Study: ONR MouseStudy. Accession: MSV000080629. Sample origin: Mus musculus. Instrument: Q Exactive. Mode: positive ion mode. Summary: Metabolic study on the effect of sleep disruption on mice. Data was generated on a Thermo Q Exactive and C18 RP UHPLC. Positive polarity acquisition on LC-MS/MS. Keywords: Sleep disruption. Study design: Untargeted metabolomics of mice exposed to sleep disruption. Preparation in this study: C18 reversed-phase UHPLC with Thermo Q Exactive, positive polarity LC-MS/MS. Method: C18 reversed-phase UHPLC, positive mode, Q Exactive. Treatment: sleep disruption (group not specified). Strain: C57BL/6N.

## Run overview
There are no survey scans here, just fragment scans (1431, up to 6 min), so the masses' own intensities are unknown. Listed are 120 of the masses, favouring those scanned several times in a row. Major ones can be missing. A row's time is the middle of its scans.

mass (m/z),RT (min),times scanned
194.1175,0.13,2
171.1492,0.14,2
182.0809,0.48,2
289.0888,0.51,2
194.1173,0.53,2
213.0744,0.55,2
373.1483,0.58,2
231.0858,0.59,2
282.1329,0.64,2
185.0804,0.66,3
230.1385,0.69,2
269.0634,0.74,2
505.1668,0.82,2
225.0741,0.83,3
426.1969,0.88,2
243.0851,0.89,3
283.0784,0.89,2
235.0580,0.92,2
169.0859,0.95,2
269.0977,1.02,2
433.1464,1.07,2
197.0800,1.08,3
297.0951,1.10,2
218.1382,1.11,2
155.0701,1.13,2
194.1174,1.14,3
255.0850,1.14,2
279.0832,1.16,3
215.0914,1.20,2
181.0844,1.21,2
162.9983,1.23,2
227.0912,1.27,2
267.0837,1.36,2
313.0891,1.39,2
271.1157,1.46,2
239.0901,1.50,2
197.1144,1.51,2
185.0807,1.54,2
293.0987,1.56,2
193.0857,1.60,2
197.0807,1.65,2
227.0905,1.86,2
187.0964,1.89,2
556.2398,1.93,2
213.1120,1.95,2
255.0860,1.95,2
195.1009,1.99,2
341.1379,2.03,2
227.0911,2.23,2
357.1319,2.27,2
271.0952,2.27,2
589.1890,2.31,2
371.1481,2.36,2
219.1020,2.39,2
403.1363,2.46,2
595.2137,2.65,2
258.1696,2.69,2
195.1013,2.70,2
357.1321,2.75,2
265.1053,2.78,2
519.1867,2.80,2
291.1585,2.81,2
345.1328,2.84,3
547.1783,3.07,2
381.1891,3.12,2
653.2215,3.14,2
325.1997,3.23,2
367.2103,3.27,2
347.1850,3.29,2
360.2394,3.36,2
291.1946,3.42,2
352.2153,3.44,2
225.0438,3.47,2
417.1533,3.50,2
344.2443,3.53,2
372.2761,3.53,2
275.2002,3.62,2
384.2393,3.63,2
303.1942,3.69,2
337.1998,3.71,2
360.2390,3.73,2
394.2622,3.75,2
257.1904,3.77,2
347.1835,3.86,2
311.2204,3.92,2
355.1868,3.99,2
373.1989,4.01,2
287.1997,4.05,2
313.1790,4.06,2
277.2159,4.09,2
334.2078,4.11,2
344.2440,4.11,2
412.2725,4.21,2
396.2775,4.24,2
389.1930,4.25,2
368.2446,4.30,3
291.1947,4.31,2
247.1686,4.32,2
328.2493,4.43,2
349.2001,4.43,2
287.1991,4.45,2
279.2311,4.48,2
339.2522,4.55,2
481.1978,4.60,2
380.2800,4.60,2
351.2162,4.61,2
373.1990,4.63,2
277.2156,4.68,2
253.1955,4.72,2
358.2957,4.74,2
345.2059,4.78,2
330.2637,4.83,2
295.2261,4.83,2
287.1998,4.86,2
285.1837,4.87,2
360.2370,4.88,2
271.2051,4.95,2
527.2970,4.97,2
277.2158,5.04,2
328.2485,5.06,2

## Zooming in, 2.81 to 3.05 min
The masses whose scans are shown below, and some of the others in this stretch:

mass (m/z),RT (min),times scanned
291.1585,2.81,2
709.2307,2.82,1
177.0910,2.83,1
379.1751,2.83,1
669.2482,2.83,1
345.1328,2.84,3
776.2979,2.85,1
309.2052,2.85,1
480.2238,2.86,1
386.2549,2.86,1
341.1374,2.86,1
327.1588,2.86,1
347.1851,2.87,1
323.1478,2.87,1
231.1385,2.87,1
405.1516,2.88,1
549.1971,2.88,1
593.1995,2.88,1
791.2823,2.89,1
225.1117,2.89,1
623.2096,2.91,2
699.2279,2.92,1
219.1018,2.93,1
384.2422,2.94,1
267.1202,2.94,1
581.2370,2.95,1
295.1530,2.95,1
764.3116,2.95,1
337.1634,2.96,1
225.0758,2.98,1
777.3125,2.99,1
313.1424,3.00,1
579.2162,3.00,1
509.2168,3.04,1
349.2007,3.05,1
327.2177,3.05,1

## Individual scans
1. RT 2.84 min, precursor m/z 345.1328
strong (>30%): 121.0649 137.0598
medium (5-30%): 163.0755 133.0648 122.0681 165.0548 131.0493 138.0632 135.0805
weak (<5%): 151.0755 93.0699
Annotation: The ion is C19H21O6+.
Peak assignments: m/z 93.0699 C7H9+; m/z 121.0649 C8H9O+; m/z 131.0493 C9H7O+; m/z 133.0648 C9H9O+; m/z 135.0805 C9H11O+; m/z 137.0598 C8H9O2+; m/z 151.0755 C9H11O2+; m/z 163.0755 C10H11O2+; m/z 165.0548 C9H9O3+

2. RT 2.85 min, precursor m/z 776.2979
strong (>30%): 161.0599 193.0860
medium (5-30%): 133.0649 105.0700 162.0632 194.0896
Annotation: Best ion formula, uncertain: C34H50NO19+.
Peak assignments: m/z 105.0700 C8H9+; m/z 133.0649 C9H9O+; m/z 161.0599 C10H9O2+; m/z 193.0860 C11H13O3+

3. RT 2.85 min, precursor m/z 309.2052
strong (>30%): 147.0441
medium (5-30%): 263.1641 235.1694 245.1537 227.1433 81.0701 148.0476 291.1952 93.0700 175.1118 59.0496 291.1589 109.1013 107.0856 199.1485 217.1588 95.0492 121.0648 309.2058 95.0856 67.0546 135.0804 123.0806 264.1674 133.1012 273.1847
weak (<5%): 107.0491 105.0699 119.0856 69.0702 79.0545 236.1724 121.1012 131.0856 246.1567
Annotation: The ion is C18H29O4+.
Peak assignments: m/z 59.0496 C3H7O+; m/z 67.0546 C5H7+; m/z 69.0702 C5H9+; m/z 79.0545 C6H7+; m/z 81.0701 C6H9+; m/z 93.0700 C7H9+; m/z 95.0492 C6H7O+; m/z 95.0856 C7H11+; m/z 105.0699 C8H9+; m/z 107.0491 C7H7O+; m/z 107.0856 C8H11+; m/z 109.1013 C8H13+; m/z 119.0856 C9H11+; m/z 121.0648 C8H9O+; m/z 121.1012 C9H13+; m/z 123.0806 C8H11O+; m/z 131.0856 C10H11+; m/z 133.1012 C10H13+; m/z 135.0804 C9H11O+; m/z 147.0441 C9H7O2+; m/z 175.1118 C12H15O+; m/z 199.1485 C15H19+; m/z 217.1588 C15H21O+; m/z 227.1433 C16H19O+; m/z 235.1694 C15H23O2+; m/z 245.1537 C16H21O2+; m/z 263.1641 C16H23O3+; m/z 273.1847 C18H25O2+; m/z 291.1952 C18H27O3+; m/z 309.2058 C18H29O4+ (precursor)

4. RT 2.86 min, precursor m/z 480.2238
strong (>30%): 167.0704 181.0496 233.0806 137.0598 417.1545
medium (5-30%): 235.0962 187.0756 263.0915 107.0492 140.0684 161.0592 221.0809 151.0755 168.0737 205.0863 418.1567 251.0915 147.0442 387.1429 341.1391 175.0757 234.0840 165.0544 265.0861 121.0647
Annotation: Ion C24H34NO9+, likely [M+NH4]+ of C24H30O9; structure open.
Peak assignments: m/z 107.0492 C7H7O+; m/z 121.0647 C8H9O+; m/z 137.0598 C8H9O2+; m/z 147.0442 C9H7O2+; m/z 151.0755 C9H11O2+; m/z 161.0592 C10H9O2+; m/z 165.0544 C9H9O3+; m/z 167.0704 C9H11O3+; m/z 175.0757 C11H11O2+; m/z 181.0496 C9H9O4+; m/z 187.0756 C12H11O2+; m/z 205.0863 C12H13O3+; m/z 221.0809 C12H13O4+; m/z 233.0806 C13H13O4+; m/z 235.0962 C13H15O4+; m/z 251.0915 C13H15O5+; m/z 263.0915 C14H15O5+; m/z 387.1429 C21H23O7+; m/z 417.1545 C22H25O8+

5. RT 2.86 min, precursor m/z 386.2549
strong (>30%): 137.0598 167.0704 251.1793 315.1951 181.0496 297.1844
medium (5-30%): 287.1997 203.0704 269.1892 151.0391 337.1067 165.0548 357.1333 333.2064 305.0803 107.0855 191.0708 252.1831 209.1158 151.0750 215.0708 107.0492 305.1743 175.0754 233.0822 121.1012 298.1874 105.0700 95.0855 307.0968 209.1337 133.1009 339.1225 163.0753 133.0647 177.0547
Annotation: Ion C20H36NO6+, likely [M+NH4]+ of C20H32O6; structure open.
Peak assignments: m/z 95.0855 C7H11+; m/z 105.0700 C8H9+; m/z 107.0492 C7H7O+; m/z 107.0855 C8H11+; m/z 121.1012 C9H13+; m/z 133.0647 C9H9O+; m/z 133.1009 C10H13+; m/z 137.0598 C8H9O2+; m/z 151.0391 C8H7O3+; m/z 151.0750 C9H11O2+; m/z 163.0753 C10H11O2+; m/z 165.0548 C9H9O3+; m/z 167.0704 C9H11O3+; m/z 175.0754 C11H11O2+; m/z 177.0547 C10H9O3+; m/z 181.0496 C9H9O4+; m/z 191.0708 C11H11O3+; m/z 203.0704 C12H11O3+; m/z 251.1793 C19H23+; m/z 269.1892 C19H25O+; m/z 287.1997 C19H27O2+; m/z 297.1844 C20H25O2+; m/z 305.1743 C18H25O4+; m/z 315.1951 C20H27O3+; m/z 333.2064 C20H29O4+

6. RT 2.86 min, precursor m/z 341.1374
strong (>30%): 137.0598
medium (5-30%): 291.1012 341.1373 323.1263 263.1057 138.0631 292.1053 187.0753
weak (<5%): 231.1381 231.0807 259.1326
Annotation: The ion is C20H21O5+.
Peak assignments: m/z 137.0598 C8H9O2+; m/z 187.0753 C12H11O2+; m/z 231.0807 C17H11O+; m/z 259.1326 C16H19O3+; m/z 263.1057 C18H15O2+; m/z 291.1012 C19H15O3+; m/z 323.1263 C20H19O4+; m/z 341.1373 C20H21O5+ (precursor)

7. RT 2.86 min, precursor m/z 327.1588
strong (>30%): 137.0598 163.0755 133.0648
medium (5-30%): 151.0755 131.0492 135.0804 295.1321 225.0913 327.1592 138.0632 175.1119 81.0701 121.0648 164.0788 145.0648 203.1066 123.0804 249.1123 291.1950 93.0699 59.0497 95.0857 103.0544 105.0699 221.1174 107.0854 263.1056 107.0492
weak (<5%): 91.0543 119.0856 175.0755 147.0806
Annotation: The ion is C20H23O4+.
Peak assignments: m/z 59.0497 C3H7O+; m/z 81.0701 C6H9+; m/z 91.0543 C7H7+; m/z 93.0699 C7H9+; m/z 95.0857 C7H11+; m/z 103.0544 C8H7+; m/z 105.0699 C8H9+; m/z 107.0492 C7H7O+; m/z 107.0854 C8H11+; m/z 119.0856 C9H11+; m/z 121.0648 C8H9O+; m/z 123.0804 C8H11O+; m/z 131.0492 C9H7O+; m/z 133.0648 C9H9O+; m/z 135.0804 C9H11O+; m/z 137.0598 C8H9O2+; m/z 145.0648 C10H9O+; m/z 147.0806 C10H11O+; m/z 151.0755 C9H11O2+; m/z 163.0755 C10H11O2+; m/z 175.0755 C11H11O2+; m/z 175.1119 C12H15O+; m/z 203.1066 C13H15O2+; m/z 221.1174 C13H17O3+; m/z 225.0913 C15H13O2+; m/z 249.1123 C14H17O4+; m/z 263.1056 C18H15O2+; m/z 295.1321 C19H19O3+; m/z 327.1592 C20H23O4+ (precursor)

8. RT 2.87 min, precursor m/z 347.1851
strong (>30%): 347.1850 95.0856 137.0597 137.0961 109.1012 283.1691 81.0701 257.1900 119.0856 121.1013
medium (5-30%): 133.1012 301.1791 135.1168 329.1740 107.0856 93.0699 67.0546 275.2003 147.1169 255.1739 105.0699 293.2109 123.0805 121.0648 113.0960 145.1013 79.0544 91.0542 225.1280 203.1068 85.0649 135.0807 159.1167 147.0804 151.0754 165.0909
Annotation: The ion is C20H27O5+.
Peak assignments: m/z 67.0546 C5H7+; m/z 79.0544 C6H7+; m/z 81.0701 C6H9+; m/z 85.0649 C5H9O+; m/z 91.0542 C7H7+; m/z 93.0699 C7H9+; m/z 95.0856 C7H11+; m/z 105.0699 C8H9+; m/z 107.0856 C8H11+; m/z 109.1012 C8H13+; m/z 113.0960 C7H13O+; m/z 119.0856 C9H11+; m/z 121.0648 C8H9O+; m/z 121.1013 C9H13+; m/z 123.0805 C8H11O+; m/z 133.1012 C10H13+; m/z 135.0807 C9H11O+; m/z 135.1168 C10H15+; m/z 137.0597 C8H9O2+; m/z 137.0961 C9H13O+; m/z 145.1013 C11H13+; m/z 147.0804 C10H11O+; m/z 147.1169 C11H15+; m/z 151.0754 C9H11O2+; m/z 159.1167 C12H15+; m/z 165.0909 C10H13O2+; m/z 203.1068 C13H15O2+; m/z 225.1280 C16H17O+; m/z 255.1739 C18H23O+; m/z 257.1900 C18H25O+; m/z 275.2003 C18H27O2+; m/z 283.1691 C19H23O2+; m/z 301.1791 C19H25O3+; m/z 329.1740 C20H25O4+; m/z 347.1850 C20H27O5+ (precursor)

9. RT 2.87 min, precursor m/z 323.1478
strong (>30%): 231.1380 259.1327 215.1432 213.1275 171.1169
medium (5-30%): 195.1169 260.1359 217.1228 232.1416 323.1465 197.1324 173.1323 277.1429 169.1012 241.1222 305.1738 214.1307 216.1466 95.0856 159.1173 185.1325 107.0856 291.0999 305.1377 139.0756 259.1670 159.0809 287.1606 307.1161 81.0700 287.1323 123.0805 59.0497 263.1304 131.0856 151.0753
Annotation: Ion C17H23O6+, likely [M+H]+ of C17H22O6; structure open.
Peak assignments: m/z 59.0497 C3H7O+; m/z 81.0700 C6H9+; m/z 95.0856 C7H11+; m/z 107.0856 C8H11+; m/z 123.0805 C8H11O+; m/z 131.0856 C10H11+; m/z 139.0756 C8H11O2+; m/z 151.0753 C9H11O2+; m/z 159.0809 C11H11O+; m/z 159.1173 C12H15+; m/z 169.1012 C13H13+; m/z 171.1169 C13H15+; m/z 173.1323 C13H17+; m/z 185.1325 C14H17+; m/z 195.1169 C15H15+; m/z 197.1324 C15H17+; m/z 213.1275 C15H17O+; m/z 215.1432 C15H19O+; m/z 217.1228 C14H17O2+; m/z 231.1380 C15H19O2+; m/z 241.1222 C16H17O2+; m/z 259.1327 C16H19O3+; m/z 277.1429 C16H21O4+; m/z 305.1377 C17H21O5+; m/z 307.1161 C16H19O6+; m/z 323.1465 C17H23O6+ (precursor)

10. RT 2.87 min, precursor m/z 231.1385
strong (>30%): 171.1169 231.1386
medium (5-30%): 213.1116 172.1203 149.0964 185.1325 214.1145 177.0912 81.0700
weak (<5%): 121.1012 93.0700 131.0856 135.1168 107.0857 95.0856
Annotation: Best ion formula, uncertain: C15H19O2+.
Peak assignments: m/z 81.0700 C6H9+; m/z 93.0700 C7H9+; m/z 95.0856 C7H11+; m/z 107.0857 C8H11+; m/z 121.1012 C9H13+; m/z 131.0856 C10H11+; m/z 135.1168 C10H15+; m/z 149.0964 C10H13O+; m/z 171.1169 C13H15+; m/z 177.0912 C11H13O2+; m/z 185.1325 C14H17+; m/z 231.1386 C15H19O2+ (precursor)

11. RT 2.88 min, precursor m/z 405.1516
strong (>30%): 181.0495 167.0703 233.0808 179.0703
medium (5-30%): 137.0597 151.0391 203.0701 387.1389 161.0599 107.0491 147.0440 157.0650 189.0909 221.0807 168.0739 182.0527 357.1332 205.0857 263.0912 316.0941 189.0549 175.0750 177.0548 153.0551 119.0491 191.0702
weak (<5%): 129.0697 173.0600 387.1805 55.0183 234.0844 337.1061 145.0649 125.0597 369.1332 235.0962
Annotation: Ion C21H25O8+, likely [M+H]+ of C21H24O8; structure open.
Peak assignments: m/z 55.0183 C3H3O+; m/z 107.0491 C7H7O+; m/z 119.0491 C8H7O+; m/z 125.0597 C7H9O2+; m/z 129.0697 C10H9+; m/z 137.0597 C8H9O2+; m/z 145.0649 C10H9O+; m/z 147.0440 C9H7O2+; m/z 151.0391 C8H7O3+; m/z 153.0551 C8H9O3+; m/z 157.0650 C11H9O+; m/z 161.0599 C10H9O2+; m/z 167.0703 C9H11O3+; m/z 173.0600 C11H9O2+; m/z 175.0750 C11H11O2+; m/z 177.0548 C10H9O3+; m/z 179.0703 C10H11O3+; m/z 181.0495 C9H9O4+; m/z 189.0549 C11H9O3+; m/z 189.0909 C12H13O2+; m/z 191.0702 C11H11O3+; m/z 203.0701 C12H11O3+; m/z 205.0857 C12H13O3+; m/z 221.0807 C12H13O4+; m/z 233.0808 C13H13O4+; m/z 235.0962 C13H15O4+; m/z 263.0912 C14H15O5+; m/z 337.1061 C20H17O5+; m/z 357.1332 C20H21O6+; m/z 369.1332 C21H21O6+
Structure candidates for C21H24O8 [M+H]+, most likely first: COc1cc(C=CCO)ccc1OC(CO)C(=O)c1cc(OC)c(O)c(OC)c1 (in silico) (0.10); Nitidanin, COc1cc(C2Oc3cc(C=CCO)cc(OC)c3OC2CO)cc(OC)c1O (0.07); COc1cc(O)cc(C2OCC3(O)C(c4cc(OC)c(O)c(OC)c4)OCC23)c1 (0.05); not listed (0.78)

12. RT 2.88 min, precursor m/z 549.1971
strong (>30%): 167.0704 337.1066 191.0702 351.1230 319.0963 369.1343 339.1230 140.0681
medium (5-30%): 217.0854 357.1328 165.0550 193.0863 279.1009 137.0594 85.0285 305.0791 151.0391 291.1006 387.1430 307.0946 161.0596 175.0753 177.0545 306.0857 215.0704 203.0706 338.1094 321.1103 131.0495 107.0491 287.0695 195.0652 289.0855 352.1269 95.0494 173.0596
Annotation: Tentatively COc1cc(C2Oc3c(OC)cc(C=CC=O)cc3C2COC2OC(CO)C(O)C(O)C2O)cc(OC)c1O or a related isomer (C27H32O12, [M+H]+).
Peak assignments: m/z 85.0285 C4H5O2+; m/z 95.0494 C6H7O+; m/z 107.0491 C7H7O+; m/z 131.0495 C9H7O+; m/z 137.0594 C8H9O2+; m/z 151.0391 C8H7O3+; m/z 161.0596 C10H9O2+; m/z 165.0550 C9H9O3+; m/z 167.0704 C9H11O3+; m/z 173.0596 C11H9O2+; m/z 175.0753 C11H11O2+; m/z 177.0545 C10H9O3+; m/z 191.0702 C11H11O3+; m/z 193.0863 C11H13O3+; m/z 195.0652 C10H11O4+; m/z 203.0706 C12H11O3+; m/z 215.0704 C13H11O3+; m/z 217.0854 C13H13O3+; m/z 279.1009 C18H15O3+; m/z 287.0695 C19H11O3+; m/z 289.0855 C19H13O3+; m/z 291.1006 C19H15O3+; m/z 337.1066 C20H17O5+; m/z 339.1230 C20H19O5+; m/z 351.1230 C21H19O5+; m/z 357.1328 C20H21O6+; m/z 369.1343 C21H21O6+; m/z 387.1430 C21H23O7+
Structure candidates for C27H32O12 [M+H]+, most likely first: COc1cc(C2Oc3c(OC)cc(C=CC=O)cc3C2COC2OC(CO)C(O)C(O)C2O)cc(OC)c1O (0.29); not listed (0.71)

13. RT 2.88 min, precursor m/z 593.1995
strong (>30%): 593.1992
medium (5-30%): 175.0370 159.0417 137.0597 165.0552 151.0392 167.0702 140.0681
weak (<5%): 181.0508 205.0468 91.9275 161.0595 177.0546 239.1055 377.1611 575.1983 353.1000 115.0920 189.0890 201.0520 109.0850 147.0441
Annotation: Best ion formula, uncertain: C30H34NaO11+. A better scan would help confirm this.
Peak assignments: m/z 137.0597 C8H9O2+; m/z 147.0441 C9H7O2+; m/z 151.0392 C8H7O3+; m/z 159.0417 C8H8NaO2+; m/z 161.0595 C10H9O2+; m/z 165.0552 C9H9O3+; m/z 167.0702 C9H11O3+; m/z 175.0370 C8H8NaO3+; m/z 177.0546 C10H9O3+; m/z 189.0890 C10H14NaO2+; m/z 201.0520 C10H10NaO3+; m/z 205.0468 C9H10NaO4+; m/z 353.1000 C18H18NaO6+; m/z 377.1611 C20H25O7+; m/z 593.1992 C30H34NaO11+ (precursor)

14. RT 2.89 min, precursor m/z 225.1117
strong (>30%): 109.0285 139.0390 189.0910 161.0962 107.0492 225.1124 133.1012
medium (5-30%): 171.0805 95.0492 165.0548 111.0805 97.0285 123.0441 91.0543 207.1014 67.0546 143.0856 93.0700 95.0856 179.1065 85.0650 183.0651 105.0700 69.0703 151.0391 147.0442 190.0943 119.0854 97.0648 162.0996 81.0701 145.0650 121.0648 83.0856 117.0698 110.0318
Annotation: The ion is C12H17O4+.
Peak assignments: m/z 67.0546 C5H7+; m/z 69.0703 C5H9+; m/z 81.0701 C6H9+; m/z 83.0856 C6H11+; m/z 85.0650 C5H9O+; m/z 91.0543 C7H7+; m/z 93.0700 C7H9+; m/z 95.0492 C6H7O+; m/z 95.0856 C7H11+; m/z 97.0285 C5H5O2+; m/z 97.0648 C6H9O+; m/z 105.0700 C8H9+; m/z 107.0492 C7H7O+; m/z 109.0285 C6H5O2+; m/z 111.0805 C7H11O+; m/z 117.0698 C9H9+; m/z 119.0854 C9H11+; m/z 121.0648 C8H9O+; m/z 123.0441 C7H7O2+; m/z 133.1012 C10H13+; m/z 139.0390 C7H7O3+; m/z 143.0856 C11H11+; m/z 145.0650 C10H9O+; m/z 147.0442 C9H7O2+; m/z 151.0391 C8H7O3+; m/z 161.0962 C11H13O+; m/z 165.0548 C9H9O3+; m/z 171.0805 C12H11O+; m/z 179.1065 C11H15O2+; m/z 183.0651 C9H11O4+; m/z 189.0910 C12H13O2+; m/z 207.1014 C12H15O3+; m/z 225.1124 C12H17O4+ (precursor)

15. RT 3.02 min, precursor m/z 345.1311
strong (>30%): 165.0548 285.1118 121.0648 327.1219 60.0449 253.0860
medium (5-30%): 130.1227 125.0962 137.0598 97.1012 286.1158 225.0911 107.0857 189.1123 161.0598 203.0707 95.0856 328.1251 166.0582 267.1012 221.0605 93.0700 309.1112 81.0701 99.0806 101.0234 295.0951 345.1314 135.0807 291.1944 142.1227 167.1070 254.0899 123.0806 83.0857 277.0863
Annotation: Best ion formula, uncertain: C19H21O6+. A better scan would help confirm this.
Peak assignments: m/z 81.0701 C6H9+; m/z 83.0857 C6H11+; m/z 93.0700 C7H9+; m/z 95.0856 C7H11+; m/z 97.1012 C7H13+; m/z 99.0806 C6H11O+; m/z 101.0234 C4H5O3+; m/z 107.0857 C8H11+; m/z 121.0648 C8H9O+; m/z 123.0806 C8H11O+; m/z 125.0962 C8H13O+; m/z 135.0807 C9H11O+; m/z 137.0598 C8H9O2+; m/z 161.0598 C10H9O2+; m/z 165.0548 C9H9O3+; m/z 167.1070 C10H15O2+; m/z 203.0707 C12H11O3+; m/z 225.0911 C15H13O2+; m/z 253.0860 C16H13O3+; m/z 267.1012 C17H15O3+; m/z 277.0863 C18H13O3+; m/z 285.1118 C17H17O4+; m/z 295.0951 C18H15O4+; m/z 309.1112 C19H17O4+; m/z 327.1219 C19H19O5+; m/z 345.1314 C19H21O6+ (precursor)

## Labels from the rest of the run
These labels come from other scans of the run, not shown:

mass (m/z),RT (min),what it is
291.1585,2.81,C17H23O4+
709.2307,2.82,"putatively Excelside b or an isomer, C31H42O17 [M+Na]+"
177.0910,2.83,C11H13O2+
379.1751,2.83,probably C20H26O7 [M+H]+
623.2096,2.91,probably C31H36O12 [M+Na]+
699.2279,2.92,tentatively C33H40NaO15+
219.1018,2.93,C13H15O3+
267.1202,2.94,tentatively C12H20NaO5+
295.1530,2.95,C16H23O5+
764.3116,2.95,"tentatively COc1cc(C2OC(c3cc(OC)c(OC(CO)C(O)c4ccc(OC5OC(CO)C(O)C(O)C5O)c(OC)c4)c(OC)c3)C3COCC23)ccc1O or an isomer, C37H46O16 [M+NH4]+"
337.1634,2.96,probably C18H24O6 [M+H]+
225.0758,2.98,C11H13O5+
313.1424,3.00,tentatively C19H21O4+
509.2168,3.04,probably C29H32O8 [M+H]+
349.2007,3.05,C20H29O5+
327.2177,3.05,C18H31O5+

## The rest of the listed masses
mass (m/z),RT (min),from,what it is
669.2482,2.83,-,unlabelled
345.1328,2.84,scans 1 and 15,C19H21O6+
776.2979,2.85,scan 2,tentatively C34H50NO19+
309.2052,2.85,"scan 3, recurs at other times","C18H29O4+ (perhaps background, or a peak's tail)"
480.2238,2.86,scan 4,probably C24H30O9 [M+NH4]+
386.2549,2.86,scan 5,probably C20H32O6 [M+NH4]+
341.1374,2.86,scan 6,C20H21O5+
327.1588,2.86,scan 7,C20H23O4+
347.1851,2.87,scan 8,C20H27O5+
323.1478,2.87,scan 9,probably C17H22O6 [M+H]+
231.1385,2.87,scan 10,tentatively C15H19O2+
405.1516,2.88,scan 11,probably C21H24O8 [M+H]+
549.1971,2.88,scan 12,"tentatively COc1cc(C2Oc3c(OC)cc(C=CC=O)cc3C2COC2OC(CO)C(O)C(O)C2O)cc(OC)c1O or an isomer, C27H32O12 [M+H]+"
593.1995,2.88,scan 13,tentatively C30H34NaO11+
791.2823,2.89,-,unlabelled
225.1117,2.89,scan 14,C12H17O4+
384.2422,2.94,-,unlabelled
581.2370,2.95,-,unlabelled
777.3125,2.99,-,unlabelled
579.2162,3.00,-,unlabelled